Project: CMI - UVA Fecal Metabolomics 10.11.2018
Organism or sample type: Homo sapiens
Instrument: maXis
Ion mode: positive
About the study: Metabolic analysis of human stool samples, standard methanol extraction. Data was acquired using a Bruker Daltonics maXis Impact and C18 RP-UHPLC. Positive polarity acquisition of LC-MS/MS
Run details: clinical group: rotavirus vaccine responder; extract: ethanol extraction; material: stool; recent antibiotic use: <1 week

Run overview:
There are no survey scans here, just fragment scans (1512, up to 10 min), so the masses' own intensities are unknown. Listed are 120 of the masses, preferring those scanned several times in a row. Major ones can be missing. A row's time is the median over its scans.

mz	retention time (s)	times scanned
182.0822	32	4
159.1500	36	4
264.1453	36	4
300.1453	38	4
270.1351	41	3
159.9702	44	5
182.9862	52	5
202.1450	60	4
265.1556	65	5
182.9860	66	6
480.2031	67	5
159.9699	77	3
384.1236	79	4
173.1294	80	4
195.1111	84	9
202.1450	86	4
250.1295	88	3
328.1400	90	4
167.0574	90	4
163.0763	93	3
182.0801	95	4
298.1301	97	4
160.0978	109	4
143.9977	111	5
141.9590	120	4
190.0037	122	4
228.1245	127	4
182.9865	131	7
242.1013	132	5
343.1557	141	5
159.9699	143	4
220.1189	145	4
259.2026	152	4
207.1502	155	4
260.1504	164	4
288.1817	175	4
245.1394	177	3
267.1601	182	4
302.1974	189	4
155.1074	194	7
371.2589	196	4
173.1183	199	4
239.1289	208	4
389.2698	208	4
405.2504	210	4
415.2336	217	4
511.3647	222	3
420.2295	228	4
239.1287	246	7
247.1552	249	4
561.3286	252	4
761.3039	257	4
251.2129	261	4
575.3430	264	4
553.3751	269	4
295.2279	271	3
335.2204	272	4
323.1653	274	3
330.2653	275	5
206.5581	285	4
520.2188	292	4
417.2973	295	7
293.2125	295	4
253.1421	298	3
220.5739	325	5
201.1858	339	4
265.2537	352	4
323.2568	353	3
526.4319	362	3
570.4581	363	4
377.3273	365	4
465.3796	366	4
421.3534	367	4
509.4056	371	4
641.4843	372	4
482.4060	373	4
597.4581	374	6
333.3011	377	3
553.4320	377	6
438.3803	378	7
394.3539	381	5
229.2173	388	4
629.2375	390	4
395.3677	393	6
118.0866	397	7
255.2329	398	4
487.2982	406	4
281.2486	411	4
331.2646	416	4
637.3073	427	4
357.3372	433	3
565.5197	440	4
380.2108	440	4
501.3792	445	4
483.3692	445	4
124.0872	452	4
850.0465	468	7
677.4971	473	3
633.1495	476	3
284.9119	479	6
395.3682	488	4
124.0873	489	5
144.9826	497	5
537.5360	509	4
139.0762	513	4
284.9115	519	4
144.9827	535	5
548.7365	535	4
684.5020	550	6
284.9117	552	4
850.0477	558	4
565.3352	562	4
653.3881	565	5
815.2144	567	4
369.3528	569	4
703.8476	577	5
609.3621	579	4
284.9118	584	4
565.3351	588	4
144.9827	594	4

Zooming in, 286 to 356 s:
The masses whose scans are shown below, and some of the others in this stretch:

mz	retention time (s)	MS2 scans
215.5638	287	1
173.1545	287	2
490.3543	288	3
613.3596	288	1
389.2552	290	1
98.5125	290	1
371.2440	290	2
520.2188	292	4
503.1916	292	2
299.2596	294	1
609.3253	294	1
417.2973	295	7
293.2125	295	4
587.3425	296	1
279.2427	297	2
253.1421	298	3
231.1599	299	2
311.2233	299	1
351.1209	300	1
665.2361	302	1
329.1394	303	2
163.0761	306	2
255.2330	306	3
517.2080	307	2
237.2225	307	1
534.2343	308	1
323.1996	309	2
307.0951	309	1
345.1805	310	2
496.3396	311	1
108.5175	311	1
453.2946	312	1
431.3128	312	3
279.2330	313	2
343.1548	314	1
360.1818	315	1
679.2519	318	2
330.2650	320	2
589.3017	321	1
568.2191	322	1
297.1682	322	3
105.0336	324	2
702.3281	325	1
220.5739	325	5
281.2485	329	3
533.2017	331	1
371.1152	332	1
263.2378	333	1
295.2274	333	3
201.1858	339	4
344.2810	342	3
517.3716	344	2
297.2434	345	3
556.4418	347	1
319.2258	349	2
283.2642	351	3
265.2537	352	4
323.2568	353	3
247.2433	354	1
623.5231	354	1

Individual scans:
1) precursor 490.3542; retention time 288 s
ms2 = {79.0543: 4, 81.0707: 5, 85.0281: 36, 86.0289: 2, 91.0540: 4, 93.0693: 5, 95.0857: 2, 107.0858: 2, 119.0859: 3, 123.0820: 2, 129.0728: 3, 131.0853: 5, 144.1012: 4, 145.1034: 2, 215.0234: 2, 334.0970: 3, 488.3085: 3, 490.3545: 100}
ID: Ion formula C29H48NO5+; adduct and structure open.
Fragment ions:
m/z 79.0543 C6H7+
m/z 81.0707 C6H9+
m/z 85.0281 C4H5O2+
m/z 91.0540 C7H7+
m/z 93.0693 C7H9+
m/z 95.0857 C7H11+
m/z 107.0858 C8H11+
m/z 119.0859 C9H11+
m/z 131.0853 C10H11+
m/z 490.3545 C29H48NO5+ (precursor)

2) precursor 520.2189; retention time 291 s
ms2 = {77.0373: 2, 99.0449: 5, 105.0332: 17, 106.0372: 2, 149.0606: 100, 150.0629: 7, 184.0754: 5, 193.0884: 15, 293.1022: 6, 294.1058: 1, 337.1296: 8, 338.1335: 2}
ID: C26H34NO10+; most likely C26H30O10 as [M+NH4]+. No structure assigned.
Fragment ions:
m/z 99.0449 C5H7O2+
m/z 105.0332 C7H5O+
m/z 149.0606 C9H9O2+
m/z 184.0754 C12H10NO+
m/z 193.0884 C14H11N+•
m/z 293.1022 C15H17O6+
m/z 337.1296 C17H21O7+
Possible structures for C26H30O10 [M+NH4]+ (probability):
23% O=C(CCC(=O)OCCOCCOC(=O)c1ccccc1)OCCOCCOC(=O)c1ccccc1 (in silico)
77% something else

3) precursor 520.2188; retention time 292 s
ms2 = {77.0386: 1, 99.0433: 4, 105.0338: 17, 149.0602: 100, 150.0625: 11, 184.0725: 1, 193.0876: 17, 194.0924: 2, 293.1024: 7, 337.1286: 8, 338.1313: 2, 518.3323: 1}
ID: C26H34NO10+; most likely C26H30O10 as [M+NH4]+. No structure assigned.
Fragment ions:
m/z 105.0338 C7H5O+
m/z 149.0602 C9H9O2+
m/z 293.1024 C15H17O6+
m/z 337.1286 C17H21O7+
Possible structures for C26H30O10 [M+NH4]+ (probability):
23% O=C(CCC(=O)OCCOCCOC(=O)c1ccccc1)OCCOCCOC(=O)c1ccccc1 (in silico)
77% something else

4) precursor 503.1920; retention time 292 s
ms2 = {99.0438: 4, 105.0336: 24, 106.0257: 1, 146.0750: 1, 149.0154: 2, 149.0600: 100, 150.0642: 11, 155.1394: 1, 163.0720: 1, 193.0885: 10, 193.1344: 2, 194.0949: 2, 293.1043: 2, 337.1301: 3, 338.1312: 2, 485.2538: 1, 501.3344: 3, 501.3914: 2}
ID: Appears at about the same time as scan 2, and the two masses fit one molecule, C26H30O10, as [M+NH4]+ there and [M+H]+ here. So this ion is probably C26H31O10+.
Fragment ions:
m/z 99.0438 C5H7O2+
m/z 105.0336 C7H5O+
m/z 149.0600 C9H9O2+
Possible structures for C26H30O10 [M+H]+ (probability):
22% O=C(CCC(=O)OCCOCCOC(=O)c1ccccc1)OCCOCCOC(=O)c1ccccc1 (in silico)
78% something else

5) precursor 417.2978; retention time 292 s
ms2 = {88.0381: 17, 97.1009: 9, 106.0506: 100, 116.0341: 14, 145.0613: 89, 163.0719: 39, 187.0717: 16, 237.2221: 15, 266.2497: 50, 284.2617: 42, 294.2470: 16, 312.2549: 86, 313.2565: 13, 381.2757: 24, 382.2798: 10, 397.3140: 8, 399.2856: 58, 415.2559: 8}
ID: C21H41N2O6+; most likely C21H40N2O6 as [M+H]+. No structure assigned.
Fragment ions:
m/z 97.1009 C7H13+
m/z 106.0506 C3H8NO3+
m/z 116.0341 C4H6NO3+
m/z 145.0613 C5H9N2O3+
m/z 163.0719 C5H11N2O4+
m/z 187.0717 C7H11N2O4+
m/z 237.2221 C16H29O+
m/z 266.2497 C17H32NO+
m/z 312.2549 C18H34NO3+
m/z 381.2757 C21H37N2O4+
m/z 399.2856 C21H39N2O5+
Possible structures for C21H40N2O6 [M+H]+ (probability):
15% CCCCCCCCCCCCCC(O)CC(=O)NCC(=O)NC(CO)C(=O)O (in silico)
6% CC(C)CCCCCCCCCCC(O)CC(=O)NCC(=O)NC(CO)C(=O)O (in silico)
79% something else

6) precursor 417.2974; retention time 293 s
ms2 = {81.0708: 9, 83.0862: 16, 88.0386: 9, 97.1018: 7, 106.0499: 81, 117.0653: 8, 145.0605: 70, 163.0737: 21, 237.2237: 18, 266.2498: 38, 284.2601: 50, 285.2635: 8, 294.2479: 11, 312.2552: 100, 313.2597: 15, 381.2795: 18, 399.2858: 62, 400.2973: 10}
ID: C21H41N2O6+; most likely C21H40N2O6 as [M+H]+. No structure assigned. Likely class: Carboxylic acids and derivatives.
Fragment ions:
m/z 81.0708 C6H9+
m/z 83.0862 C6H11+
m/z 88.0386 C3H6NO2+
m/z 97.1018 C7H13+
m/z 106.0499 C3H8NO3+
m/z 117.0653 C4H9N2O2+
m/z 145.0605 C5H9N2O3+
m/z 284.2601 C17H34NO2+
m/z 312.2552 C18H34NO3+
m/z 399.2858 C21H39N2O5+
Possible structures for C21H40N2O6 [M+H]+ (probability):
15% CCCCCCCCCCCCCC(O)CC(=O)NCC(=O)NC(CO)C(=O)O (in silico)
6% CC(C)CCCCCCCCCCC(O)CC(=O)NCC(=O)NC(CO)C(=O)O (in silico)
79% something else

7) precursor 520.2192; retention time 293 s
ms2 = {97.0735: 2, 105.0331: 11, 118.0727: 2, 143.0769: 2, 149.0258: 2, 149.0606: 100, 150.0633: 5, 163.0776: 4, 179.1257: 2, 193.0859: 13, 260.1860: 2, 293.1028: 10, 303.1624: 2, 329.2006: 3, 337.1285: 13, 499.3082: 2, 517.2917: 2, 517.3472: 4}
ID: C26H34NO10+; most likely C26H30O10 as [M+NH4]+. No structure assigned.
Fragment ions:
m/z 105.0331 C7H5O+
m/z 149.0606 C9H9O2+
m/z 193.0859 C11H13O3+
m/z 293.1028 C15H17O6+
m/z 337.1285 C17H21O7+
Possible structures for C26H30O10 [M+NH4]+ (probability):
23% O=C(CCC(=O)OCCOCCOC(=O)c1ccccc1)OCCOCCOC(=O)c1ccccc1 (in silico)
77% something else

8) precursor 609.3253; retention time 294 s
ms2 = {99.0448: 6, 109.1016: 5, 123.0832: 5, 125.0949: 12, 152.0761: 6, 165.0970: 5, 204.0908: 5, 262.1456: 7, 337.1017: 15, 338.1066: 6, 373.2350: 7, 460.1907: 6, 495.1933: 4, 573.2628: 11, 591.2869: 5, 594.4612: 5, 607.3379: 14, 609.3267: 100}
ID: Best ion formula, uncertain: C30H50NaO11+. This ion alone may not settle the call.

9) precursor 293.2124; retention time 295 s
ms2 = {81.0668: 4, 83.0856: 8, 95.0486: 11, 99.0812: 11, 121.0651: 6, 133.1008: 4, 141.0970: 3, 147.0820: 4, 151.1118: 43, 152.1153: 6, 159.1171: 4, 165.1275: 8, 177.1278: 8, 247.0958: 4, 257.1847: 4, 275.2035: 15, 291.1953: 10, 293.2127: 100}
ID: Ion formula C18H29O3+; adduct and structure open.
Fragment ions:
m/z 83.0856 C6H11+
m/z 95.0486 C6H7O+
m/z 99.0812 C6H11O+
m/z 121.0651 C8H9O+
m/z 133.1008 C10H13+
m/z 151.1118 C10H15O+
m/z 159.1171 C12H15+
m/z 165.1275 C11H17O+
m/z 177.1278 C12H17O+
m/z 293.2127 C18H29O3+ (precursor)
Possible structures for C18H28O3 [M+H]+ (probability):
14% 12,13(S)-EOTrE, CCC=CCC1OC1=CC=CCCCCCCCC(=O)O
86% something else

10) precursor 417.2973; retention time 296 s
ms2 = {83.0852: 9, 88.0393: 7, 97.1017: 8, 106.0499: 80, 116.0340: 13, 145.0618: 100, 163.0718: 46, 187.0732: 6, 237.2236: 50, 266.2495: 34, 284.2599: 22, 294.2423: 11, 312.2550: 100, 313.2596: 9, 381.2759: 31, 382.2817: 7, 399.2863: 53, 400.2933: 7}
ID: C21H41N2O6+; most likely C21H40N2O6 as [M+H]+. No structure assigned.
Fragment ions:
m/z 83.0852 C6H11+
m/z 88.0393 C3H6NO2+
m/z 97.1017 C7H13+
m/z 106.0499 C3H8NO3+
m/z 116.0340 C4H6NO3+
m/z 145.0618 C5H9N2O3+
m/z 163.0718 C5H11N2O4+
m/z 266.2495 C17H32NO+
m/z 284.2599 C17H34NO2+
m/z 294.2423 C18H32NO2+
m/z 312.2550 C18H34NO3+
m/z 381.2759 C21H37N2O4+
m/z 399.2863 C21H39N2O5+
Possible structures for C21H40N2O6 [M+H]+ (probability):
15% CCCCCCCCCCCCCC(O)CC(=O)NCC(=O)NC(CO)C(=O)O (in silico)
6% CC(C)CCCCCCCCCCC(O)CC(=O)NCC(=O)NC(CO)C(=O)O (in silico)
79% something else

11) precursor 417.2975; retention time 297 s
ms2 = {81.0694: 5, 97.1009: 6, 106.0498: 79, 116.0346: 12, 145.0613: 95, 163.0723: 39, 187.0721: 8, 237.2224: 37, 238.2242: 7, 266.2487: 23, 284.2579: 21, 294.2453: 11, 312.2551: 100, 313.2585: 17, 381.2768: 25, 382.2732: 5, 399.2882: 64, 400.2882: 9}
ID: C21H41N2O6+; most likely C21H40N2O6 as [M+H]+. No structure assigned.
Fragment ions:
m/z 81.0694 C6H9+
m/z 97.1009 C7H13+
m/z 106.0498 C3H8NO3+
m/z 116.0346 C4H6NO3+
m/z 145.0613 C5H9N2O3+
m/z 163.0723 C5H11N2O4+
m/z 187.0721 C7H11N2O4+
m/z 237.2224 C16H29O+
m/z 266.2487 C17H32NO+
m/z 312.2551 C18H34NO3+
m/z 381.2768 C21H37N2O4+
m/z 399.2882 C21H39N2O5+
Possible structures for C21H40N2O6 [M+H]+ (probability):
15% CCCCCCCCCCCCCC(O)CC(=O)NCC(=O)NC(CO)C(=O)O (in silico)
6% CC(C)CCCCCCCCCCC(O)CC(=O)NCC(=O)NC(CO)C(=O)O (in silico)
79% something else

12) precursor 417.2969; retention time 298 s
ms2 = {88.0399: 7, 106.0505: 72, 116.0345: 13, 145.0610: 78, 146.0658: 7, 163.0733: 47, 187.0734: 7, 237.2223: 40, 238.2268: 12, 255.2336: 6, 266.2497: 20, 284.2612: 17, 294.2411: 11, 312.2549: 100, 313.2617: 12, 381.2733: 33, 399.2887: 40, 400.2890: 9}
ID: C21H41N2O6+; most likely C21H40N2O6 as [M+H]+. No structure assigned.
Fragment ions:
m/z 88.0399 C3H6NO2+
m/z 106.0505 C3H8NO3+
m/z 116.0345 C4H6NO3+
m/z 145.0610 C5H9N2O3+
m/z 237.2223 C16H29O+
m/z 255.2336 C16H31O2+
m/z 266.2497 C17H32NO+
m/z 312.2549 C18H34NO3+
Possible structures for C21H40N2O6 [M+H]+ (probability):
20% CCCCCCCCCCCCCC(O)CC(=O)NCC(=O)NC(CO)C(=O)O (in silico)
4% CC(C)CCCCCCCCCCC(O)CC(=O)NCC(=O)NC(CO)C(=O)O (in silico)
76% something else

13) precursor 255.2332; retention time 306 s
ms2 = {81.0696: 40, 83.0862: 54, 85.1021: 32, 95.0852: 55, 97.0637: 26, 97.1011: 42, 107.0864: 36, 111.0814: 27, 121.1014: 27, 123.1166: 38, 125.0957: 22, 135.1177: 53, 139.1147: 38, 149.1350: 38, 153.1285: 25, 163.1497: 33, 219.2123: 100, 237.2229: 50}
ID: Ion formula C16H31O2+; adduct and structure open.
Fragment ions:
m/z 81.0696 C6H9+
m/z 83.0862 C6H11+
m/z 85.1021 C6H13+
m/z 95.0852 C7H11+
m/z 97.1011 C7H13+
m/z 107.0864 C8H11+
m/z 111.0814 C7H11O+
m/z 121.1014 C9H13+
m/z 123.1166 C9H15+
m/z 125.0957 C8H13O+
m/z 135.1177 C10H15+
m/z 153.1285 C10H17O+
m/z 219.2123 C16H27+
m/z 237.2229 C16H29O+

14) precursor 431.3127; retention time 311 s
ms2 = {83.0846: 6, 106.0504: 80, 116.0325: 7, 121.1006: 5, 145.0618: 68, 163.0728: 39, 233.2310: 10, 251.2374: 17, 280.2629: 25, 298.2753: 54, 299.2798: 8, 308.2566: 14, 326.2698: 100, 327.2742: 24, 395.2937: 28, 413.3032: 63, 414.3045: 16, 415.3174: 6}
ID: C22H43N2O6+; most likely C22H42N2O6 as [M+H]+. No structure assigned.
Fragment ions:
m/z 106.0504 C3H8NO3+
m/z 121.1006 C9H13+
m/z 145.0618 C5H9N2O3+
m/z 163.0728 C5H11N2O4+
m/z 251.2374 C17H31O+
m/z 298.2753 C18H36NO2+
m/z 326.2698 C19H36NO3+
m/z 413.3032 C22H41N2O5+
Possible structures for C22H42N2O6 [M+H]+ (probability):
46% N-3-hydroxy-13-methyl-hexadecanoyl glycyl-serine, CC(C)CCCCCCCCCCCC(O)CC(=O)NCC(=O)NC(CO)C(=O)O
4% CCCCCCCCCCCCCCC(O)CC(=O)NCC(=O)NC(CO)C(=O)O (in silico)
50% something else

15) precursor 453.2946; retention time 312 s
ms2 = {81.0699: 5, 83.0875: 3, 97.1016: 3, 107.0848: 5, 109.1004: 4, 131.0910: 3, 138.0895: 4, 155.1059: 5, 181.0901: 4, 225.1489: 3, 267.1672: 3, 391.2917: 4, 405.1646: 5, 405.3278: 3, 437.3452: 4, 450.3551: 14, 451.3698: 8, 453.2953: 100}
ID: Appears at about the same time as scan 14, and together they fit one molecule, C22H42N2O6, as [M+H]+ there and [M+Na]+ here. So this ion is probably C22H42N2NaO6+.

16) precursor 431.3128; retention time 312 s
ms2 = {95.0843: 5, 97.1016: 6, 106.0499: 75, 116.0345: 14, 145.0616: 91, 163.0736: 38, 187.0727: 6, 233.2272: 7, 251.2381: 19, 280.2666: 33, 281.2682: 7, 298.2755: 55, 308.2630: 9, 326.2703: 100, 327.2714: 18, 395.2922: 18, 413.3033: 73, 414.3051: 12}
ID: C22H43N2O6+; most likely C22H42N2O6 as [M+H]+. No structure assigned. Likely class: Carboxylic acids and derivatives.
Fragment ions:
m/z 97.1016 C7H13+
m/z 106.0499 C3H8NO3+
m/z 116.0345 C4H6NO3+
m/z 145.0616 C5H9N2O3+
m/z 187.0727 C7H11N2O4+
m/z 233.2272 C17H29+
m/z 251.2381 C17H31O+
m/z 298.2755 C18H36NO2+
m/z 326.2703 C19H36NO3+
m/z 395.2922 C22H39N2O4+
m/z 413.3033 C22H41N2O5+
Possible structures for C22H42N2O6 [M+H]+ (probability):
46% N-3-hydroxy-13-methyl-hexadecanoyl glycyl-serine, CC(C)CCCCCCCCCCCC(O)CC(=O)NCC(=O)NC(CO)C(=O)O
4% CCCCCCCCCCCCCCC(O)CC(=O)NCC(=O)NC(CO)C(=O)O (in silico)
50% something else

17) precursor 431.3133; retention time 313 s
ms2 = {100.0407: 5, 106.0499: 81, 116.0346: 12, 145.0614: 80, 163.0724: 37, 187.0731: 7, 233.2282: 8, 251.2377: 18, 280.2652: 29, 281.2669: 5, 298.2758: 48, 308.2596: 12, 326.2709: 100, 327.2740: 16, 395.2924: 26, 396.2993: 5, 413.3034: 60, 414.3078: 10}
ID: C22H43N2O6+; most likely C22H42N2O6 as [M+H]+. No structure assigned. Likely class: Carboxylic acids and derivatives.
Fragment ions:
m/z 106.0499 C3H8NO3+
m/z 116.0346 C4H6NO3+
m/z 145.0614 C5H9N2O3+
m/z 163.0724 C5H11N2O4+
m/z 251.2377 C17H31O+
m/z 280.2652 C18H34NO+
m/z 298.2758 C18H36NO2+
m/z 308.2596 C19H34NO2+
m/z 326.2709 C19H36NO3+
m/z 395.2924 C22H39N2O4+
m/z 413.3034 C22H41N2O5+
Possible structures for C22H42N2O6 [M+H]+ (probability):
46% N-3-hydroxy-13-methyl-hexadecanoyl glycyl-serine, CC(C)CCCCCCCCCCCC(O)CC(=O)NCC(=O)NC(CO)C(=O)O
4% CCCCCCCCCCCCCCC(O)CC(=O)NCC(=O)NC(CO)C(=O)O (in silico)
50% something else

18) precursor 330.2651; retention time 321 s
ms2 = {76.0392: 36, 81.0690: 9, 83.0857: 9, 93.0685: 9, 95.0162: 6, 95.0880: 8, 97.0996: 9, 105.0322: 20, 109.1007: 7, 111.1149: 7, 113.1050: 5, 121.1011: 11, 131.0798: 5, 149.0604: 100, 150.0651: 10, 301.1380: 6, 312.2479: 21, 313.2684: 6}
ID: Ion formula C18H36NO4+; adduct and structure open.
Fragment ions:
m/z 76.0392 C2H6NO2+
m/z 83.0857 C6H11+
m/z 109.1007 C8H13+
m/z 121.1011 C9H13+
m/z 149.0604 C9H9O2+

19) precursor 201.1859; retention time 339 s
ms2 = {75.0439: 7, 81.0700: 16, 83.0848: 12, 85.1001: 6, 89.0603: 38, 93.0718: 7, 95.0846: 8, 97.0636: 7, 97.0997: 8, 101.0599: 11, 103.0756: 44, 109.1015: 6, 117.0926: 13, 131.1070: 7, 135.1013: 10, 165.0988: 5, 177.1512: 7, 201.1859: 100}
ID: Ion formula C12H25O2+; adduct and structure open. Likely class: Fatty Acyls.
Fragment ions:
m/z 75.0439 C3H7O2+
m/z 81.0700 C6H9+
m/z 83.0848 C6H11+
m/z 101.0599 C5H9O2+
m/z 103.0756 C5H11O2+
m/z 109.1015 C8H13+
m/z 131.1070 C7H15O2+
m/z 201.1859 C12H25O2+ (precursor)
Possible structures for C12H24O2 [M+H]+ (probability):
26% Dodecanoic acid, CCCCCCCCCCCC(=O)O
15% Methyl undecanoate, CCCCCCCCCCC(=O)OC
59% something else

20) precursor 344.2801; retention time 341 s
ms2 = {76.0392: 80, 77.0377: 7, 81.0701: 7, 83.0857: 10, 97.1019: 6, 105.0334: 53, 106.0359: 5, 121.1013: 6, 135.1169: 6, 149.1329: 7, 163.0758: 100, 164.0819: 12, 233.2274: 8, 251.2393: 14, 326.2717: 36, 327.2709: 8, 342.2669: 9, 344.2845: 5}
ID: Ion formula C19H38NO4+; adduct and structure open. Likely class: Carboxylic acids and derivatives.
Fragment ions:
m/z 76.0392 C2H6NO2+
m/z 81.0701 C6H9+
m/z 83.0857 C6H11+
m/z 97.1019 C7H13+
m/z 105.0334 C7H5O+
m/z 121.1013 C9H13+
m/z 135.1169 C10H15+
m/z 149.1329 C11H17+
m/z 163.0758 C10H11O2+
m/z 233.2274 C17H29+
m/z 344.2845 C19H38NO4+ (precursor)

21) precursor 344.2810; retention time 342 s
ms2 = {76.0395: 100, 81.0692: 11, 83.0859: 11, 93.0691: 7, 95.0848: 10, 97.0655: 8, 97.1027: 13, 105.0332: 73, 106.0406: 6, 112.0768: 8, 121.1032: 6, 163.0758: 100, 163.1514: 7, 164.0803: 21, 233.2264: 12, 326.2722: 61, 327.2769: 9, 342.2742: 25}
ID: Ion formula C19H38NO4+; adduct and structure open.
Fragment ions:
m/z 76.0395 C2H6NO2+
m/z 81.0692 C6H9+
m/z 83.0859 C6H11+
m/z 97.0655 C6H9O+
m/z 105.0332 C7H5O+
m/z 112.0768 C6H10NO+
m/z 163.0758 C10H11O2+
m/z 233.2264 C17H29+

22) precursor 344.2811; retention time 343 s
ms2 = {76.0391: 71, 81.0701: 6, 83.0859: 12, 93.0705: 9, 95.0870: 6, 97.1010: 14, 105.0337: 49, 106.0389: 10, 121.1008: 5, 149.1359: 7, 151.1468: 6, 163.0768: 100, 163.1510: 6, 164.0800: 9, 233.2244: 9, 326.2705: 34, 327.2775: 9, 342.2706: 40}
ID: Ion formula C19H38NO4+; adduct and structure open.
Fragment ions:
m/z 76.0391 C2H6NO2+
m/z 81.0701 C6H9+
m/z 83.0859 C6H11+
m/z 93.0705 C7H9+
m/z 97.1010 C7H13+
m/z 105.0337 C7H5O+
m/z 121.1008 C9H13+
m/z 163.0768 C10H11O2+
m/z 326.2705 C19H36NO3+

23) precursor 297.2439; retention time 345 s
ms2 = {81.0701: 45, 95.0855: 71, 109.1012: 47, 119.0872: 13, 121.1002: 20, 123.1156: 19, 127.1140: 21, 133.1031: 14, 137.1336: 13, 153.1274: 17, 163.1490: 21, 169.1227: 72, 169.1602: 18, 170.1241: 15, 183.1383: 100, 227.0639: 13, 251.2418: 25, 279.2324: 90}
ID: Ion formula C18H33O3+; adduct and structure open.
Fragment ions:
m/z 81.0701 C6H9+
m/z 95.0855 C7H11+
m/z 109.1012 C8H13+
m/z 137.1336 C10H17+
m/z 153.1274 C10H17O+
m/z 163.1490 C12H19+
m/z 169.1227 C10H17O2+
m/z 183.1383 C11H19O2+
m/z 279.2324 C18H31O2+

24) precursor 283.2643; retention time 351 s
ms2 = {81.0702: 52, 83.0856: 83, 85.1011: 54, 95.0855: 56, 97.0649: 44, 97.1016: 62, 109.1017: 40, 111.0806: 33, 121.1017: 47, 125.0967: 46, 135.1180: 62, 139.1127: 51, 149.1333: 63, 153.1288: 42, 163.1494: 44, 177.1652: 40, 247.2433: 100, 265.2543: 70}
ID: Ion formula C18H35O2+; adduct and structure open.
Fragment ions:
m/z 81.0702 C6H9+
m/z 83.0856 C6H11+
m/z 85.1011 C6H13+
m/z 95.0855 C7H11+
m/z 97.0649 C6H9O+
m/z 97.1016 C7H13+
m/z 109.1017 C8H13+
m/z 111.0806 C7H11O+
m/z 121.1017 C9H13+
m/z 125.0967 C8H13O+
m/z 135.1180 C10H15+
m/z 139.1127 C9H15O+
m/z 149.1333 C11H17+
m/z 153.1288 C10H17O+
m/z 247.2433 C18H31+
m/z 265.2543 C18H33O+

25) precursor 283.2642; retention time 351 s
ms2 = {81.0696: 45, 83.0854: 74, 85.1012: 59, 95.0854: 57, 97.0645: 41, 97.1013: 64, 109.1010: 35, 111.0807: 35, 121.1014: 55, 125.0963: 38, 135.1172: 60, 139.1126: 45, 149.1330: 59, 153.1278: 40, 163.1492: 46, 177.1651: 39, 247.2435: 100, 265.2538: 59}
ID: Ion formula C18H35O2+; adduct and structure open.
Fragment ions:
m/z 81.0696 C6H9+
m/z 83.0854 C6H11+
m/z 85.1012 C6H13+
m/z 95.0854 C7H11+
m/z 97.0645 C6H9O+
m/z 97.1013 C7H13+
m/z 109.1010 C8H13+
m/z 111.0807 C7H11O+
m/z 121.1014 C9H13+
m/z 125.0963 C8H13O+
m/z 135.1172 C10H15+
m/z 139.1126 C9H15O+
m/z 149.1330 C11H17+
m/z 153.1278 C10H17O+
m/z 247.2435 C18H31+
m/z 265.2538 C18H33O+

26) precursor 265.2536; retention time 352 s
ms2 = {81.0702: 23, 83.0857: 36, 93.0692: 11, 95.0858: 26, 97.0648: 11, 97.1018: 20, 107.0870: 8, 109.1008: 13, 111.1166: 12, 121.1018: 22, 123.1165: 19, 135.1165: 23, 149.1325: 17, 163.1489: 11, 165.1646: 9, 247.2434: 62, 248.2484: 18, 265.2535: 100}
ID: Ion formula C18H33O+; adduct and structure open. Likely class: Fatty Acyls.
Fragment ions:
m/z 81.0702 C6H9+
m/z 83.0857 C6H11+
m/z 93.0692 C7H9+
m/z 95.0858 C7H11+
m/z 97.0648 C6H9O+
m/z 97.1018 C7H13+
m/z 109.1008 C8H13+
m/z 111.1166 C8H15+
m/z 121.1018 C9H13+
m/z 123.1165 C9H15+
m/z 135.1165 C10H15+
m/z 149.1325 C11H17+
m/z 163.1489 C12H19+
m/z 165.1646 C12H21+
m/z 247.2434 C18H31+
m/z 265.2535 C18H33O+ (precursor)

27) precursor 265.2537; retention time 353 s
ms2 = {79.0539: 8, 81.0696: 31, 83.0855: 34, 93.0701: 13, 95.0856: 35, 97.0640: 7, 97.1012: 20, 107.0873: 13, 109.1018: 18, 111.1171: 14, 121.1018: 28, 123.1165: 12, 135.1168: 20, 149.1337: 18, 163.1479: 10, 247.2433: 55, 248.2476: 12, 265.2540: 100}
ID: Ion formula C18H33O+; adduct and structure open. Likely class: Fatty Acyls.
Fragment ions:
m/z 79.0539 C6H7+
m/z 81.0696 C6H9+
m/z 83.0855 C6H11+
m/z 93.0701 C7H9+
m/z 95.0856 C7H11+
m/z 97.1012 C7H13+
m/z 109.1018 C8H13+
m/z 111.1171 C8H15+
m/z 121.1018 C9H13+
m/z 123.1165 C9H15+
m/z 135.1168 C10H15+
m/z 149.1337 C11H17+
m/z 163.1479 C12H19+
m/z 247.2433 C18H31+
m/z 265.2540 C18H33O+ (precursor)

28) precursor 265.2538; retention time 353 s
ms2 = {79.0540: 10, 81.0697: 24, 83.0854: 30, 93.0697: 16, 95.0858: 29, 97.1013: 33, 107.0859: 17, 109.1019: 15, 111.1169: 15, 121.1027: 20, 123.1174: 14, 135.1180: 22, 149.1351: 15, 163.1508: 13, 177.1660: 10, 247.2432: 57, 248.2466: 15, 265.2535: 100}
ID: Ion formula C18H33O+; adduct and structure open.
Fragment ions:
m/z 79.0540 C6H7+
m/z 81.0697 C6H9+
m/z 83.0854 C6H11+
m/z 93.0697 C7H9+
m/z 95.0858 C7H11+
m/z 97.1013 C7H13+
m/z 107.0859 C8H11+
m/z 109.1019 C8H13+
m/z 111.1169 C8H15+
m/z 123.1174 C9H15+
m/z 135.1180 C10H15+
m/z 247.2432 C18H31+
m/z 265.2535 C18H33O+ (precursor)

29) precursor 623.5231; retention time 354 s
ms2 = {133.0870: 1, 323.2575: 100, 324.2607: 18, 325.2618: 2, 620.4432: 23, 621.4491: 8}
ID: Ion formula C36H72NaO6+; adduct and structure open. Likely class: Fatty Acyls.
Fragment ions:
m/z 323.2575 C18H36NaO3+

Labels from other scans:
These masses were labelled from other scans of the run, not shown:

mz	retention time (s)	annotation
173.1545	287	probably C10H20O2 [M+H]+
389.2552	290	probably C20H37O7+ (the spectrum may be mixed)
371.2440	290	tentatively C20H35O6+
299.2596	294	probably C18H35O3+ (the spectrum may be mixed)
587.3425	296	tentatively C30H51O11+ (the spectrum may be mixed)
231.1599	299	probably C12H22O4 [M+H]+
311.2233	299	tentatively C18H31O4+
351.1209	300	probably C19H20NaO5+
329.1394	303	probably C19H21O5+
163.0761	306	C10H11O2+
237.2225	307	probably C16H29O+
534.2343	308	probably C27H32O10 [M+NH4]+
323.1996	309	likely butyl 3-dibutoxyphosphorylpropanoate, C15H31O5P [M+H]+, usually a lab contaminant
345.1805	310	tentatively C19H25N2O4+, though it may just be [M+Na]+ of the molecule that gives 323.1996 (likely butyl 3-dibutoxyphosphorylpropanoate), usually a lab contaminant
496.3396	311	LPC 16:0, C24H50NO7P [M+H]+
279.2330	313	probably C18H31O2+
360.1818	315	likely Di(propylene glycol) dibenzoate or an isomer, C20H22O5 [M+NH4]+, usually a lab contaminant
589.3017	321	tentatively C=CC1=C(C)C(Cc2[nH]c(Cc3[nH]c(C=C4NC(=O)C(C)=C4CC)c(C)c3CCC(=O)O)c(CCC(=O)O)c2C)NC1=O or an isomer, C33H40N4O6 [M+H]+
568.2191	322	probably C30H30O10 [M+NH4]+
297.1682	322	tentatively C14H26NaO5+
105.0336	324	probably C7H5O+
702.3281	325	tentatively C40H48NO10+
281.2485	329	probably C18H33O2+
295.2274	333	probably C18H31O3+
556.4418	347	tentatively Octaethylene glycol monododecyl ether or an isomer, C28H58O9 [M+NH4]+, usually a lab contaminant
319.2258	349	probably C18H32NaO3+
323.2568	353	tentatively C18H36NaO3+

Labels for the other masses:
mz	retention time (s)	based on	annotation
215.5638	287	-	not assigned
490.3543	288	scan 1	C29H48NO5+
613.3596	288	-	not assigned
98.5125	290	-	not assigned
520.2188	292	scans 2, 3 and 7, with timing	probably [M+NH4]+ of the molecule that gives 503.1916 (C26H30O10)
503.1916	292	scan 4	probably C26H30O10 [M+H]+
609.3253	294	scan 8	tentatively C30H50NaO11+
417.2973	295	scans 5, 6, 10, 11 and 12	probably C21H40N2O6 [M+H]+
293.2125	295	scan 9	C18H29O3+
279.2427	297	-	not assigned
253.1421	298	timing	probably [M+Na]+ of the molecule that gives 231.1599 (C12H22O4)
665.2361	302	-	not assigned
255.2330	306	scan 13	C16H31O2+
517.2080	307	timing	probably [M+H]+ of the molecule that gives 534.2343 (C27H32O10)
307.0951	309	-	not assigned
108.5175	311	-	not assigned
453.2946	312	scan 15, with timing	probably [M+Na]+ of the molecule that gives 431.3128 (C22H42N2O6)
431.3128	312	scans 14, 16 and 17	probably C22H42N2O6 [M+H]+
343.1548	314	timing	probably [M+H]+ of the molecule that gives 360.1818 (likely Di(propylene glycol) dibenzoate or an isomer), usually a lab contaminant
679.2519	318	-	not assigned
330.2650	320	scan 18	C18H36NO4+
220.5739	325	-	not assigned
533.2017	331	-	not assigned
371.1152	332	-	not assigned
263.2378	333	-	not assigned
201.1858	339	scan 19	C12H25O2+
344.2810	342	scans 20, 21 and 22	C19H38NO4+
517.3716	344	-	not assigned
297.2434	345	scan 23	C18H33O3+
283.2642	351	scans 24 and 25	C18H35O2+
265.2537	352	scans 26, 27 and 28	C18H33O+
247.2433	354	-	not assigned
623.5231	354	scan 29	C36H72NaO6+

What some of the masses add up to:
- At 292 s, 2 masses probably come from one molecule, C26H30O10: 503.1916 [M+H]+ and 520.2188 [M+NH4]+.
- At 299 s, 2 masses probably come from one molecule, C12H22O4: 231.1599 [M+H]+ and 253.1421 [M+Na]+.
- At 308 s, 2 masses probably come from one molecule, C27H32O10: 534.2343 [M+NH4]+ and 517.2080 [M+H]+.
- At 312 s, 2 masses probably come from one molecule, C22H42N2O6: 431.3128 [M+H]+ and 453.2946 [M+Na]+.
- At 315 s, 2 masses probably come from one molecule, likely Di(propylene glycol) dibenzoate or an isomer (C20H22O5), usually a lab contaminant: 360.1818 [M+NH4]+ and 343.1548 [M+H]+.